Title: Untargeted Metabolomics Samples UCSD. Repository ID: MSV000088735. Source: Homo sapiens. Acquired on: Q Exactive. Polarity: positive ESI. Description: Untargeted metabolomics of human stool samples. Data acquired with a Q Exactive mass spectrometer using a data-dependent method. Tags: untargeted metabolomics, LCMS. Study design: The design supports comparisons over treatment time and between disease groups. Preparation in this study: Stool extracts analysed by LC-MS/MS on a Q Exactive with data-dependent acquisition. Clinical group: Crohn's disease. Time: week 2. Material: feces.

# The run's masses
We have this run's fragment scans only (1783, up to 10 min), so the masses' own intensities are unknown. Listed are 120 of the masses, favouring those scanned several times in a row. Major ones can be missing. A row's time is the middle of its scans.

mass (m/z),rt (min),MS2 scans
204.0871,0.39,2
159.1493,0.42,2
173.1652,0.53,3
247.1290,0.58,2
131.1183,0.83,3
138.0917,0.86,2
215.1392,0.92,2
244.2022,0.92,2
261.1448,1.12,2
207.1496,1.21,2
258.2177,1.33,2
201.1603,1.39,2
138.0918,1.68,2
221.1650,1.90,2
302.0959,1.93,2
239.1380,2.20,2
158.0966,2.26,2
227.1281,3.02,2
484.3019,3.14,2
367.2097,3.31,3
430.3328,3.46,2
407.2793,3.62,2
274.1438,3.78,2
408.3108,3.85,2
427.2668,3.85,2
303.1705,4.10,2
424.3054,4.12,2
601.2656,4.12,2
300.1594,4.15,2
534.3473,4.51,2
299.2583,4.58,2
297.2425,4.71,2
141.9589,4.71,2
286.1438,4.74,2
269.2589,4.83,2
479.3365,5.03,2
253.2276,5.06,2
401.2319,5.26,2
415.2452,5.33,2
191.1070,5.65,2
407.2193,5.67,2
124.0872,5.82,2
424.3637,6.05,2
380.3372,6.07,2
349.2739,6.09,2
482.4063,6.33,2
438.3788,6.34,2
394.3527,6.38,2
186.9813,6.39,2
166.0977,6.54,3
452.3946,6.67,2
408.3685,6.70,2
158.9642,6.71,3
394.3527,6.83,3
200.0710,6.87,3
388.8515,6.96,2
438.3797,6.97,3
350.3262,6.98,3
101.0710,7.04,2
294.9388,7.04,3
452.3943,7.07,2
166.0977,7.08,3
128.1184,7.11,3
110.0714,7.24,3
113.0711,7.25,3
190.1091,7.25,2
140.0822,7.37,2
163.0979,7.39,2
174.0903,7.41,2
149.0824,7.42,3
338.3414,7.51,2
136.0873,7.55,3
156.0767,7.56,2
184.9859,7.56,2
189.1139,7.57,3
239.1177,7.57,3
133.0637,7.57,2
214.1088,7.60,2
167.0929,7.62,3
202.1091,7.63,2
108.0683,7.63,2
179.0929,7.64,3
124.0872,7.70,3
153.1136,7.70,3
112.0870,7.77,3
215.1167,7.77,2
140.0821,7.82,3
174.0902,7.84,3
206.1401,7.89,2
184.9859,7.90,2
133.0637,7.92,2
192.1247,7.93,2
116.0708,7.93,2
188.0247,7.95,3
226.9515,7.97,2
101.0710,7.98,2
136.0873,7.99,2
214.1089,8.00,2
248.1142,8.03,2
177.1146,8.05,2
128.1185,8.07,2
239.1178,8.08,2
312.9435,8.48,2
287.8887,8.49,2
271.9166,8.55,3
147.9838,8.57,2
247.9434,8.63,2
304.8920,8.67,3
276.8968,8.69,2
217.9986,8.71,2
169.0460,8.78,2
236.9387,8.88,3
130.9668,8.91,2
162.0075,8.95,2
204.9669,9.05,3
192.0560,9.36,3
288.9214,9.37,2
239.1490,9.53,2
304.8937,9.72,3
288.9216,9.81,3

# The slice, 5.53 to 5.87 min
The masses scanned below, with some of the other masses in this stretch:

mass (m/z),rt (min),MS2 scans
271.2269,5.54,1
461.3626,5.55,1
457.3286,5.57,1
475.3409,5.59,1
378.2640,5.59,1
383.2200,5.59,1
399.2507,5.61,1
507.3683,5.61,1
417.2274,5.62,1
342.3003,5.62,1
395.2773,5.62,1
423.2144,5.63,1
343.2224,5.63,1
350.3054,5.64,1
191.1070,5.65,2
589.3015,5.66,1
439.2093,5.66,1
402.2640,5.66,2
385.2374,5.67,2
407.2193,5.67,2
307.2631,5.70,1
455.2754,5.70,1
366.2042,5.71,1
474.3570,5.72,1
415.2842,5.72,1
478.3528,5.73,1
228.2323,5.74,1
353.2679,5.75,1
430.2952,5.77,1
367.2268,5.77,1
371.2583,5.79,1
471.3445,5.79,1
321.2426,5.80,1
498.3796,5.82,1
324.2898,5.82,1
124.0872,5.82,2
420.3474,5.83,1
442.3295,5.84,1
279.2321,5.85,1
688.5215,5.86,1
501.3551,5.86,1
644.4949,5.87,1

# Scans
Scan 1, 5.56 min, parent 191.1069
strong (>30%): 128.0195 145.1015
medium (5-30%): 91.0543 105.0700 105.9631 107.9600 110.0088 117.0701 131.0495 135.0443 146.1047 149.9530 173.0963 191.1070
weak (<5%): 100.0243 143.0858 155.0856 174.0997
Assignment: The ion is C12H15O2+. Estimated probability 1.00.
Assigned peaks: 191.1070 precursor | 173.0963 C12H13O+ loss of H2O | 145.1015 C11H13+ loss of CH2O2 | 135.0443 C8H7O2+ loss of C4H8 | 131.0495 C9H7O+ loss of C3H8O | 117.0701 C9H9+ loss of C3H6O2 | 105.0700 C8H9+ loss of C4H6O2 | 91.0543 C7H7+ loss of C5H8O2

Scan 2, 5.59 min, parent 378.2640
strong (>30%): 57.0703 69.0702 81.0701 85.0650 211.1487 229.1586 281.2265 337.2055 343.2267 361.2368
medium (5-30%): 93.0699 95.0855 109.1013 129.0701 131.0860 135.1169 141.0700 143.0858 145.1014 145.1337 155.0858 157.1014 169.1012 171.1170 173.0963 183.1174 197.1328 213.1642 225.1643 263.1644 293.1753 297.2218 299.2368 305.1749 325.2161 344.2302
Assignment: The ion is C22H36NO4+. Estimated probability 1.00.
Assigned peaks: 361.2368 C22H33O4+ loss of NH3 | 343.2267 C22H31O3+ loss of H2O + NH3 | 325.2161 C22H29O2+ loss of 2 H2O + NH3 | 305.1749 C18H25O4+ loss of C4H11N | 299.2368 C21H31O+ loss of CH5NO3 | 297.2218 C21H29O+ | 293.1753 C17H25O4+ loss of C5H11N | 281.2265 C21H29+ | 263.1644 C16H23O3+ loss of C6H13NO | 229.1586 C16H21O+ loss of C6H15NO3 | 213.1642 C16H21+ loss of C6H15NO4 | 197.1328 C15H17+ | 183.1174 C14H15+ | 173.0963 C12H13O+ | 171.1170 C13H15+ | 169.1012 C13H13+ | 157.1014 C12H13+ | 155.0858 C12H11+ | 145.1014 C11H13+ | 143.0858 C11H11+ | 141.0700 C11H9+ | 135.1169 C10H15+ | 131.0860 C10H11+ | 129.0701 C10H9+ | 109.1013 C8H13+ | 95.0855 C7H11+ | 93.0699 C7H9+ | 85.0650 C5H9O+ | 81.0701 C6H9+ | 69.0702 C5H9+ | 57.0703 C4H9+

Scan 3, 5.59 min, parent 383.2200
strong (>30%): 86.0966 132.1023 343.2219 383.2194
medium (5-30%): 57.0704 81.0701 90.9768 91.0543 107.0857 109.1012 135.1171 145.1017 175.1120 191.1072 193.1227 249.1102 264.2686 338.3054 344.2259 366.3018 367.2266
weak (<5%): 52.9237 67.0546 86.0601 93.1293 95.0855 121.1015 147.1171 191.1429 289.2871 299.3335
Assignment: By mass alone: 147.1171 C11H15+, 145.1017 C11H13+, 135.1171 C10H15+, 132.1023 C6H14NO2+, 121.1015 C9H13+, 109.1012 C8H13+, 107.0857 C8H11+, 95.0855 C7H11+, 91.0543 C7H7+, 86.0966 C5H12N+, 86.0601 C4H8NO+, 81.0701 C6H9+, 67.0546 C5H7+, 57.0704 C4H9+. Possible markers: 86.0966 (leucine or isoleucine immonium). Formula: undetermined. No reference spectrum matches.

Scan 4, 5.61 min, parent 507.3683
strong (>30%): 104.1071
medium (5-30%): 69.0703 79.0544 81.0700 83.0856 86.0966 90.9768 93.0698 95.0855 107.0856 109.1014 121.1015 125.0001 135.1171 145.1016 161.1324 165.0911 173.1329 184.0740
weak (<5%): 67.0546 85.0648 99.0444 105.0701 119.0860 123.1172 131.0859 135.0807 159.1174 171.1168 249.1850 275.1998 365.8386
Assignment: By mass alone: 173.1329 C13H17+, 161.1324 C12H17+, 145.1016 C11H13+, 135.1171 C10H15+, 121.1015 C9H13+, 109.1014 C8H13+, 107.0856 C8H11+, 104.1071 C5H14NO+, 95.0855 C7H11+, 93.0698 C7H9+, 86.0966 C5H12N+, 83.0856 C6H11+, 81.0700 C6H9+, 79.0544 C6H7+, 69.0703 C5H9+. Possible markers: 104.1071 (choline). Formula: undetermined. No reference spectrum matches.

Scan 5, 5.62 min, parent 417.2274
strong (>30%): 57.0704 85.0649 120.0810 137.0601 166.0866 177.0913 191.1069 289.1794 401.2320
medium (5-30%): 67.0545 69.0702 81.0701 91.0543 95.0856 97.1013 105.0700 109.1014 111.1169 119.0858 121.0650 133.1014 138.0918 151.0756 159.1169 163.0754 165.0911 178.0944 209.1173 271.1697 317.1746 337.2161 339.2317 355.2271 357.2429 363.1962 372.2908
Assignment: Neutral losses: 3 H2O to 363.1962, C6H10O4 to 271.1697. By mass alone: 159.1169 C12H15+, 138.0918 C8H12NO+, 133.1014 C10H13+, 121.0650 C8H9O+, 120.0810 C8H10N+, 119.0858 C9H11+, 111.1169 C8H15+, 109.1014 C8H13+, 105.0700 C8H9+, 97.1013 C7H13+, 95.0856 C7H11+, 91.0543 C7H7+, 85.0649 C5H9O+, 81.0701 C6H9+, 69.0702 C5H9+, 67.0545 C5H7+, 57.0704 C4H9+. Possible markers: 120.0810 (phenylalanine immonium). Formula: undetermined. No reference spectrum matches.

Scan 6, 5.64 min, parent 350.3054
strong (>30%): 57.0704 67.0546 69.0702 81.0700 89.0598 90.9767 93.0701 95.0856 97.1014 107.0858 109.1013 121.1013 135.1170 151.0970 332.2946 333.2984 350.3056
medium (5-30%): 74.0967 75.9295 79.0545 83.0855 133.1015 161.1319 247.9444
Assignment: The ion is C22H40NO2+. Estimated probability 1.00.
Assigned peaks: 350.3056 precursor | 332.2946 C22H38NO+ loss of H2O | 161.1319 C12H17+ loss of C10H23NO2 | 135.1170 C10H15+ | 133.1015 C10H13+ | 121.1013 C9H13+ | 109.1013 C8H13+ | 107.0858 C8H11+ | 97.1014 C7H13+ | 95.0856 C7H11+ | 93.0701 C7H9+ | 83.0855 C6H11+ | 81.0700 C6H9+ | 79.0545 C6H7+ | 74.0967 C4H12N+ | 69.0702 C5H9+ | 67.0546 C5H7+ | 57.0704 C4H9+

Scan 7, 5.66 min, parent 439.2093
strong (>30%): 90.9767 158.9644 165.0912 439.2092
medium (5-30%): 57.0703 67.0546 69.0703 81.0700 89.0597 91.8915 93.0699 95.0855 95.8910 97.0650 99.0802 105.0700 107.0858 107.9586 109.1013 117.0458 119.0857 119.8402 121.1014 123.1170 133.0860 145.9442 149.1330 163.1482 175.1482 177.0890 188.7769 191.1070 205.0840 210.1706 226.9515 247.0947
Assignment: Best ion formula, uncertain: C24H32NaO6+. Estimated probability 0.54.
Assigned peaks: 439.2092 precursor | 247.0947 C12H16NaO4+ loss of C12H16O2 | 205.0840 C10H14NaO3+ | 191.1070 C12H15O2+ | 177.0890 C9H14NaO2+ | 175.1482 C13H19+ | 165.0912 C10H13O2+ | 163.1482 C12H19+ | 149.1330 C11H17+ | 123.1170 C9H15+ | 121.1014 C9H13+ | 119.0857 C9H11+ | 109.1013 C8H13+ | 107.0858 C8H11+ | 105.0700 C8H9+ | 99.0802 C6H11O+ | 97.0650 C6H9O+ | 95.0855 C7H11+ | 93.0699 C7H9+ | 81.0700 C6H9+ | 69.0703 C5H9+ | 67.0546 C5H7+ | 57.0703 C4H9+

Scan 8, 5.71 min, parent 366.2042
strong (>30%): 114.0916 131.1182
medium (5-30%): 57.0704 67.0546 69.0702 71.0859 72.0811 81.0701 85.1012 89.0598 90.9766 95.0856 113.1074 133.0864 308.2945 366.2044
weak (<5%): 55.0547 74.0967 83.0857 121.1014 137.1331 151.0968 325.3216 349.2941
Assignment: [M+Na]+ of C21H29NO3; best candidate, uncertain: Piperolein B, O=C(CCCCCCC=Cc1ccc2c(c1)OCO2)N1CCCCC1. This ion alone may not settle the call. Estimated probability 0.52.
Assigned peaks: 366.2044 precursor | 121.1014 C9H13+ | 114.0916 C6H12NO+ | 95.0856 C7H11+ | 85.1012 C6H13+ | 81.0701 C6H9+ | 72.0811 C4H10N+ | 71.0859 C5H11+ | 69.0702 C5H9+ | 67.0546 C5H7+ | 57.0704 C4H9+

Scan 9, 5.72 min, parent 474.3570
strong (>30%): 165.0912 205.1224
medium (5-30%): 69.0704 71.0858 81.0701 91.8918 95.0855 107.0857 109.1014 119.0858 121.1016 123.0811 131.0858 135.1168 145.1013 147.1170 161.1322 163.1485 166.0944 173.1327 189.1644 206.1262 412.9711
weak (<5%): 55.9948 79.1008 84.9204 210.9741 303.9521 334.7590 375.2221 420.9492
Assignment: C29H48NO4+; most likely C29H44O4 as [M+NH4]+. No structure assigned. Estimated probability 0.91. Class: Prenol lipids.
Structure candidates for C29H44O4 [M+NH4]+, most likely first: 15% CC(=CCCC(C)=CCCC1(C)CCc2c(C)c(O)c(C)c(C)c2O1)CCC=C(CO)CO | 85% none of these
Assigned peaks: 205.1224 C13H17O2+ | 189.1644 C14H21+ | 173.1327 C13H17+ | 165.0912 C10H13O2+ | 163.1485 C12H19+ | 161.1322 C12H17+ | 147.1170 C11H15+ | 145.1013 C11H13+ | 135.1168 C10H15+ | 131.0858 C10H11+ | 123.0811 C8H11O+ | 121.1016 C9H13+ | 119.0858 C9H11+ | 109.1014 C8H13+ | 107.0857 C8H11+ | 95.0855 C7H11+ | 81.0701 C6H9+ | 71.0858 C5H11+ | 69.0704 C5H9+

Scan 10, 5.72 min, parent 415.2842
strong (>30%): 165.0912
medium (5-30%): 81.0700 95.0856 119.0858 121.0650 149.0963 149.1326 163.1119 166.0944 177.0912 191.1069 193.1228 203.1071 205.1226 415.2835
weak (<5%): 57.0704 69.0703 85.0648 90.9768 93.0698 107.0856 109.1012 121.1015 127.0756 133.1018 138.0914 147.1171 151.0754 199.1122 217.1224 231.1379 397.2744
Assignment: The ion is C26H39O4+. Estimated probability 0.99.
Assigned peaks: 415.2835 precursor | 205.1226 C13H17O2+ | 203.1071 C13H15O2+ | 199.1122 C14H15O+ | 193.1228 C12H17O2+ | 191.1069 C12H15O2+ | 177.0912 C11H13O2+ | 165.0912 C10H13O2+ | 163.1119 C11H15O+ | 151.0754 C9H11O2+ | 149.1326 C11H17+ | 149.0963 C10H13O+ | 133.1018 C10H13+ | 127.0756 C7H11O2+ | 121.0650 C8H9O+ | 119.0858 C9H11+ | 107.0856 C8H11+ | 95.0856 C7H11+ | 93.0698 C7H9+ | 85.0648 C5H9O+ | 81.0700 C6H9+

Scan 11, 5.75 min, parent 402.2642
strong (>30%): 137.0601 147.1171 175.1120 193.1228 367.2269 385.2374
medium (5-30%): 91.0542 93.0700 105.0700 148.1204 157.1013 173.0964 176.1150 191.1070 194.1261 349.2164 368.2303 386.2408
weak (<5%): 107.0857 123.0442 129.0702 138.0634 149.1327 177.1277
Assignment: The ion is C24H36NO4+. Estimated probability 1.00.
Assigned peaks: 385.2374 C24H33O4+ loss of NH3 | 367.2269 C24H31O3+ loss of H2O + NH3 | 349.2164 C24H29O2+ loss of 2 H2O + NH3 | 193.1228 C12H17O2+ | 191.1070 C12H15O2+ | 177.1277 C12H17O+ | 175.1120 C12H15O+ | 173.0964 C12H13O+ | 157.1013 C12H13+ | 149.1327 C11H17+ | 147.1171 C11H15+ | 137.0601 C8H9O2+ | 123.0442 C7H7O2+ | 105.0700 C8H9+ | 93.0700 C7H9+ | 91.0542 C7H7+

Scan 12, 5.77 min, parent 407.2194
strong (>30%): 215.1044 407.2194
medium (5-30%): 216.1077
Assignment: Best ion formula, uncertain: C24H32NaO4+. This scan alone may not settle the call. Estimated probability 0.70.
Assigned peaks: 407.2194 precursor | 215.1044 C12H16NaO2+ loss of C12H16O2

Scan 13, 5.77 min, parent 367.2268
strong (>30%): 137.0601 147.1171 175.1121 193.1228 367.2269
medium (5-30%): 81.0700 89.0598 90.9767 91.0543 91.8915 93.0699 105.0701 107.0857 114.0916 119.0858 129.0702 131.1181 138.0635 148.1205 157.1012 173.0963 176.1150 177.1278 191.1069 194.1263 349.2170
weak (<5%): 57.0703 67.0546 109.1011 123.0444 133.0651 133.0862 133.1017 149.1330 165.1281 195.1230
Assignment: The ion is C24H31O3+. Estimated probability 0.95.
Assigned peaks: 367.2269 precursor | 349.2170 C24H29O2+ loss of H2O | 193.1228 C12H17O2+ loss of C12H14O | 191.1069 C12H15O2+ loss of C12H16O | 177.1278 C12H17O+ loss of C12H14O2 | 175.1121 C12H15O+ loss of C12H16O2 | 173.0963 C12H13O+ loss of C12H18O2 | 157.1012 C12H13+ | 149.1330 C11H17+ | 147.1171 C11H15+ | 137.0601 C8H9O2+ | 133.1017 C10H13+ | 133.0651 C9H9O+ | 129.0702 C10H9+ | 119.0858 C9H11+ | 107.0857 C8H11+ | 105.0701 C8H9+ | 93.0699 C7H9+ | 91.0543 C7H7+ | 81.0700 C6H9+ | 67.0546 C5H7+

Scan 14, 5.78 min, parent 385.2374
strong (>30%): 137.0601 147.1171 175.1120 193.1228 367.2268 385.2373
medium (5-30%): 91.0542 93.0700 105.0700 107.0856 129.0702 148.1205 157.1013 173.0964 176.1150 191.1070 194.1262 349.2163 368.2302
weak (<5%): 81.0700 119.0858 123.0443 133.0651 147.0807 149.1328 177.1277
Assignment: The ion is C24H33O4+. Estimated probability 1.00.
Assigned peaks: 385.2373 precursor | 367.2268 C24H31O3+ loss of H2O | 349.2163 C24H29O2+ loss of 2 H2O | 193.1228 C12H17O2+ loss of C12H16O2 | 191.1070 C12H15O2+ loss of C12H18O2 | 177.1277 C12H17O+ | 175.1120 C12H15O+ | 173.0964 C12H13O+ | 157.1013 C12H13+ | 147.1171 C11H15+ | 137.0601 C8H9O2+ | 129.0702 C10H9+ | 107.0856 C8H11+ | 105.0700 C8H9+ | 93.0700 C7H9+ | 91.0542 C7H7+

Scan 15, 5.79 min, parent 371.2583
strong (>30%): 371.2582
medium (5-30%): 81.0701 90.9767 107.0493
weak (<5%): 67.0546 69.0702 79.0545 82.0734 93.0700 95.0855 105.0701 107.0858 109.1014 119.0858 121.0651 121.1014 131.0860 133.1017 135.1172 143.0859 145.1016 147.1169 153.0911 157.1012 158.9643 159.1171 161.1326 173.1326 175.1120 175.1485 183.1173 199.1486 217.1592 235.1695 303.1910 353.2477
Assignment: The ion is C24H35O3+. Estimated probability 1.00. Class: Steroids and steroid derivatives.
Assigned peaks: 371.2582 precursor | 353.2477 C24H33O2+ loss of H2O | 235.1695 C15H23O2+ loss of C9H12O | 217.1592 C15H21O+ loss of C9H14O2 | 199.1486 C15H19+ loss of C9H16O3 | 175.1485 C13H19+ loss of C11H16O3 | 173.1326 C13H17+ loss of C11H18O3 | 159.1171 C12H15+ | 157.1012 C12H13+ | 153.0911 C9H13O2+ | 147.1169 C11H15+ | 145.1016 C11H13+ | 135.1172 C10H15+ | 133.1017 C10H13+ | 121.1014 C9H13+ | 119.0858 C9H11+ | 109.1014 C8H13+ | 107.0858 C8H11+ | 107.0493 C7H7O+ | 105.0701 C8H9+ | 95.0855 C7H11+ | 93.0700 C7H9+ | 81.0701 C6H9+ | 79.0545 C6H7+ | 69.0702 C5H9+

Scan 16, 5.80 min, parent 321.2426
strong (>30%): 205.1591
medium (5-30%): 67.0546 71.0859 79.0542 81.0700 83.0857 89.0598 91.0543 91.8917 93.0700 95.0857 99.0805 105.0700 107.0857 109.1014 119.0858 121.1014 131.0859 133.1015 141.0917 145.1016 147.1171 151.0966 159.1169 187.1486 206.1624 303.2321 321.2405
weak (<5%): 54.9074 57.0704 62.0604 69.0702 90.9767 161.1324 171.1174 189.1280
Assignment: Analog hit: FA 18:3;O | [M+H]+ | delta +26.0157 | +C2H2. 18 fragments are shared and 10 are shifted. Formula C20H32O3, [M+H]+. The formula is firmer than the structure.
Assigned peaks: 321.2405 precursor | 303.2321 C20H31O2+ loss of H2O | 205.1591 C14H21O+ loss of C6H12O2 | 189.1280 C13H17O+ loss of C7H16O2 | 187.1486 C14H19+ loss of C6H14O3 | 171.1174 C13H15+ | 161.1324 C12H17+ loss of C8H16O3 | 159.1169 C12H15+ loss of C8H18O3 | 147.1171 C11H15+ loss of C9H18O3 | 145.1016 C11H13+ loss of C9H20O3 | 141.0917 C8H13O2+ loss of C12H20O | 133.1015 C10H13+ loss of C10H20O3 | 131.0859 C10H11+ loss of C10H22O3 | 121.1014 C9H13+ | 119.0858 C9H11+ | 109.1014 C8H13+ | 107.0857 C8H11+ | 105.0700 C8H9+ | 99.0805 C6H11O+ | 95.0857 C7H11+ | 93.0700 C7H9+ | 91.0543 C7H7+ | 83.0857 C6H11+ | 81.0700 C6H9+ | 79.0542 C6H7+ | 71.0859 C5H11+ | 69.0702 C5H9+ | 67.0546 C5H7+

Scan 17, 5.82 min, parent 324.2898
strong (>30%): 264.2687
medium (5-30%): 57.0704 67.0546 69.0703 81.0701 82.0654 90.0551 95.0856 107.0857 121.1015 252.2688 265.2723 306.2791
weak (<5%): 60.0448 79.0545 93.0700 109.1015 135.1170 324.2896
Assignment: The ion is C20H38NO2+. Estimated probability 1.00.
Assigned peaks: 324.2896 precursor | 306.2791 C20H36NO+ loss of H2O | 264.2687 C18H34N+ loss of C2H4O2 | 252.2688 C17H34N+ loss of C3H4O2 | 135.1170 C10H15+ loss of C10H23NO2 | 121.1015 C9H13+ | 109.1015 C8H13+ | 107.0857 C8H11+ | 95.0856 C7H11+ | 93.0700 C7H9+ | 90.0551 C3H8NO2+ | 82.0654 C5H8N+ | 81.0701 C6H9+ | 69.0703 C5H9+ | 67.0546 C5H7+ | 60.0448 C2H6NO+ | 57.0704 C4H9+

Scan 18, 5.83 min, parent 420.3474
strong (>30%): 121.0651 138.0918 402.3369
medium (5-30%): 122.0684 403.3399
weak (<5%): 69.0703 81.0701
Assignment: C26H46NO3+; most likely C26H45NO3 as [M+H]+. No structure assigned. Estimated probability 0.97.
Structure candidates for C26H45NO3 [M+H]+, most likely first: 24% 12-hydroxy-N-[2-(4-hydroxyphenyl)ethyl]octadecanamide, CCCCCCC(O)CCCCCCCCCCC(=O)NCCc1ccc(O)cc1 | 3% CCCCCCCCCC(O)CCCCCCCC(=O)NCCc1ccc(O)cc1 (in silico) | 73% none of these
Assigned peaks: 402.3369 C26H44NO2+ loss of H2O | 138.0918 C8H12NO+ | 121.0651 C8H9O+

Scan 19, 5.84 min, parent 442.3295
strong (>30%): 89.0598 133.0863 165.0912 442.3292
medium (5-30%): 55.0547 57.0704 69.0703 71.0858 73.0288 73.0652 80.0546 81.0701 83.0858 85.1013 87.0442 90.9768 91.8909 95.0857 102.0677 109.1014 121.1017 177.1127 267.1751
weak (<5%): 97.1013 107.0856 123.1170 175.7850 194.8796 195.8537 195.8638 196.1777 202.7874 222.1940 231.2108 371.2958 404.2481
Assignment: Elutes with scan 18, and the two masses fit one molecule, C26H45NO3, as [M+H]+ there and [M+Na]+ here. Going by this scan only: Formula candidates: C21H49NO6P+, score 0.57. Under C21H49NO6P+: fragments: 231.2108 C17H27+, 165.0912 C10H13O2+, 123.1170 C9H15+, 121.1017 C9H13+, 109.1014 C8H13+, 107.0856 C8H11+, 97.1013 C7H13+, 95.0857 C7H11+, 87.0442 C4H7O2+, 85.1013 C6H13+, 83.0858 C6H11+, 81.0701 C6H9+, 73.0652 C4H9O+, 73.0288 C3H5O2+, 71.0858 C5H11+, 69.0703 C5H9+, 57.0704 C4H9+, 55.0547 C4H7+. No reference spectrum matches.

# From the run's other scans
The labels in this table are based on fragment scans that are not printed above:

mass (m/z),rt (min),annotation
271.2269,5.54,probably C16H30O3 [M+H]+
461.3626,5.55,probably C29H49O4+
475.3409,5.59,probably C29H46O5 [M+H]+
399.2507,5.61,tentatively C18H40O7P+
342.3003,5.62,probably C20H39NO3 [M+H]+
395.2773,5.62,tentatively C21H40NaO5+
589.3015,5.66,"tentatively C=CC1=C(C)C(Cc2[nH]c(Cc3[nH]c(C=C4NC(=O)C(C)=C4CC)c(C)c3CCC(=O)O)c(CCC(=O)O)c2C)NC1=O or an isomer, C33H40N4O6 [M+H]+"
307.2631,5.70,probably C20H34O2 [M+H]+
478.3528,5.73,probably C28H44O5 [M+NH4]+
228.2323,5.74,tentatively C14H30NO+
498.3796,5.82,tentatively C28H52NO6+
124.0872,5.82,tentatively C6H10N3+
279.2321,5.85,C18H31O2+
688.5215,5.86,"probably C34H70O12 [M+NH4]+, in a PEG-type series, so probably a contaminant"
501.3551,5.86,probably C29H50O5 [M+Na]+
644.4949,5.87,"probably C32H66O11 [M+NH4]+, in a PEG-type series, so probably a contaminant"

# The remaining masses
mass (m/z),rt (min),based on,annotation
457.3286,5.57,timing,probably [M+H-H2O]+ of the molecule that gives 475.3409 (C29H46O5)
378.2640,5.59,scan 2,C22H36NO4+
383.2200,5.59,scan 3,no label
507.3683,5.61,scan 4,no label
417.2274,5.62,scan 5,no label
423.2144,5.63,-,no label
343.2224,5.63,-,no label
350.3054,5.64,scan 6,C22H40NO2+
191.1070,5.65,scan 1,C12H15O2+
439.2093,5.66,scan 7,tentatively C24H32NaO6+
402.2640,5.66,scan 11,C24H36NO4+
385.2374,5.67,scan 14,C24H33O4+
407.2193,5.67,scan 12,tentatively C24H32NaO4+
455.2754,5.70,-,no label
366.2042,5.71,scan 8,"tentatively Piperolein B, C21H29NO3 [M+Na]+"
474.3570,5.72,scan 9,probably C29H44O4 [M+NH4]+
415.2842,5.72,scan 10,C26H39O4+
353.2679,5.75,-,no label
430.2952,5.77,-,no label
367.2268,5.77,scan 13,C24H31O3+
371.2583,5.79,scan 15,C24H35O3+
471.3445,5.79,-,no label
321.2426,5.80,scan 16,probably C20H32O3 [M+H]+
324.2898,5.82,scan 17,C20H38NO2+
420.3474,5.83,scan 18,probably C26H45NO3 [M+H]+
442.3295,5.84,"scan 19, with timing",probably [M+Na]+ of the molecule that gives 420.3474 (C26H45NO3)

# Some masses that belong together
- At 5.59 min, 2 masses probably come from one molecule, C29H46O5: 475.3409 [M+H]+ and 457.3286 [M+H-H2O]+.
- At 5.83 min, 2 masses probably come from one molecule, C26H45NO3: 420.3474 [M+H]+ and 442.3295 [M+Na]+.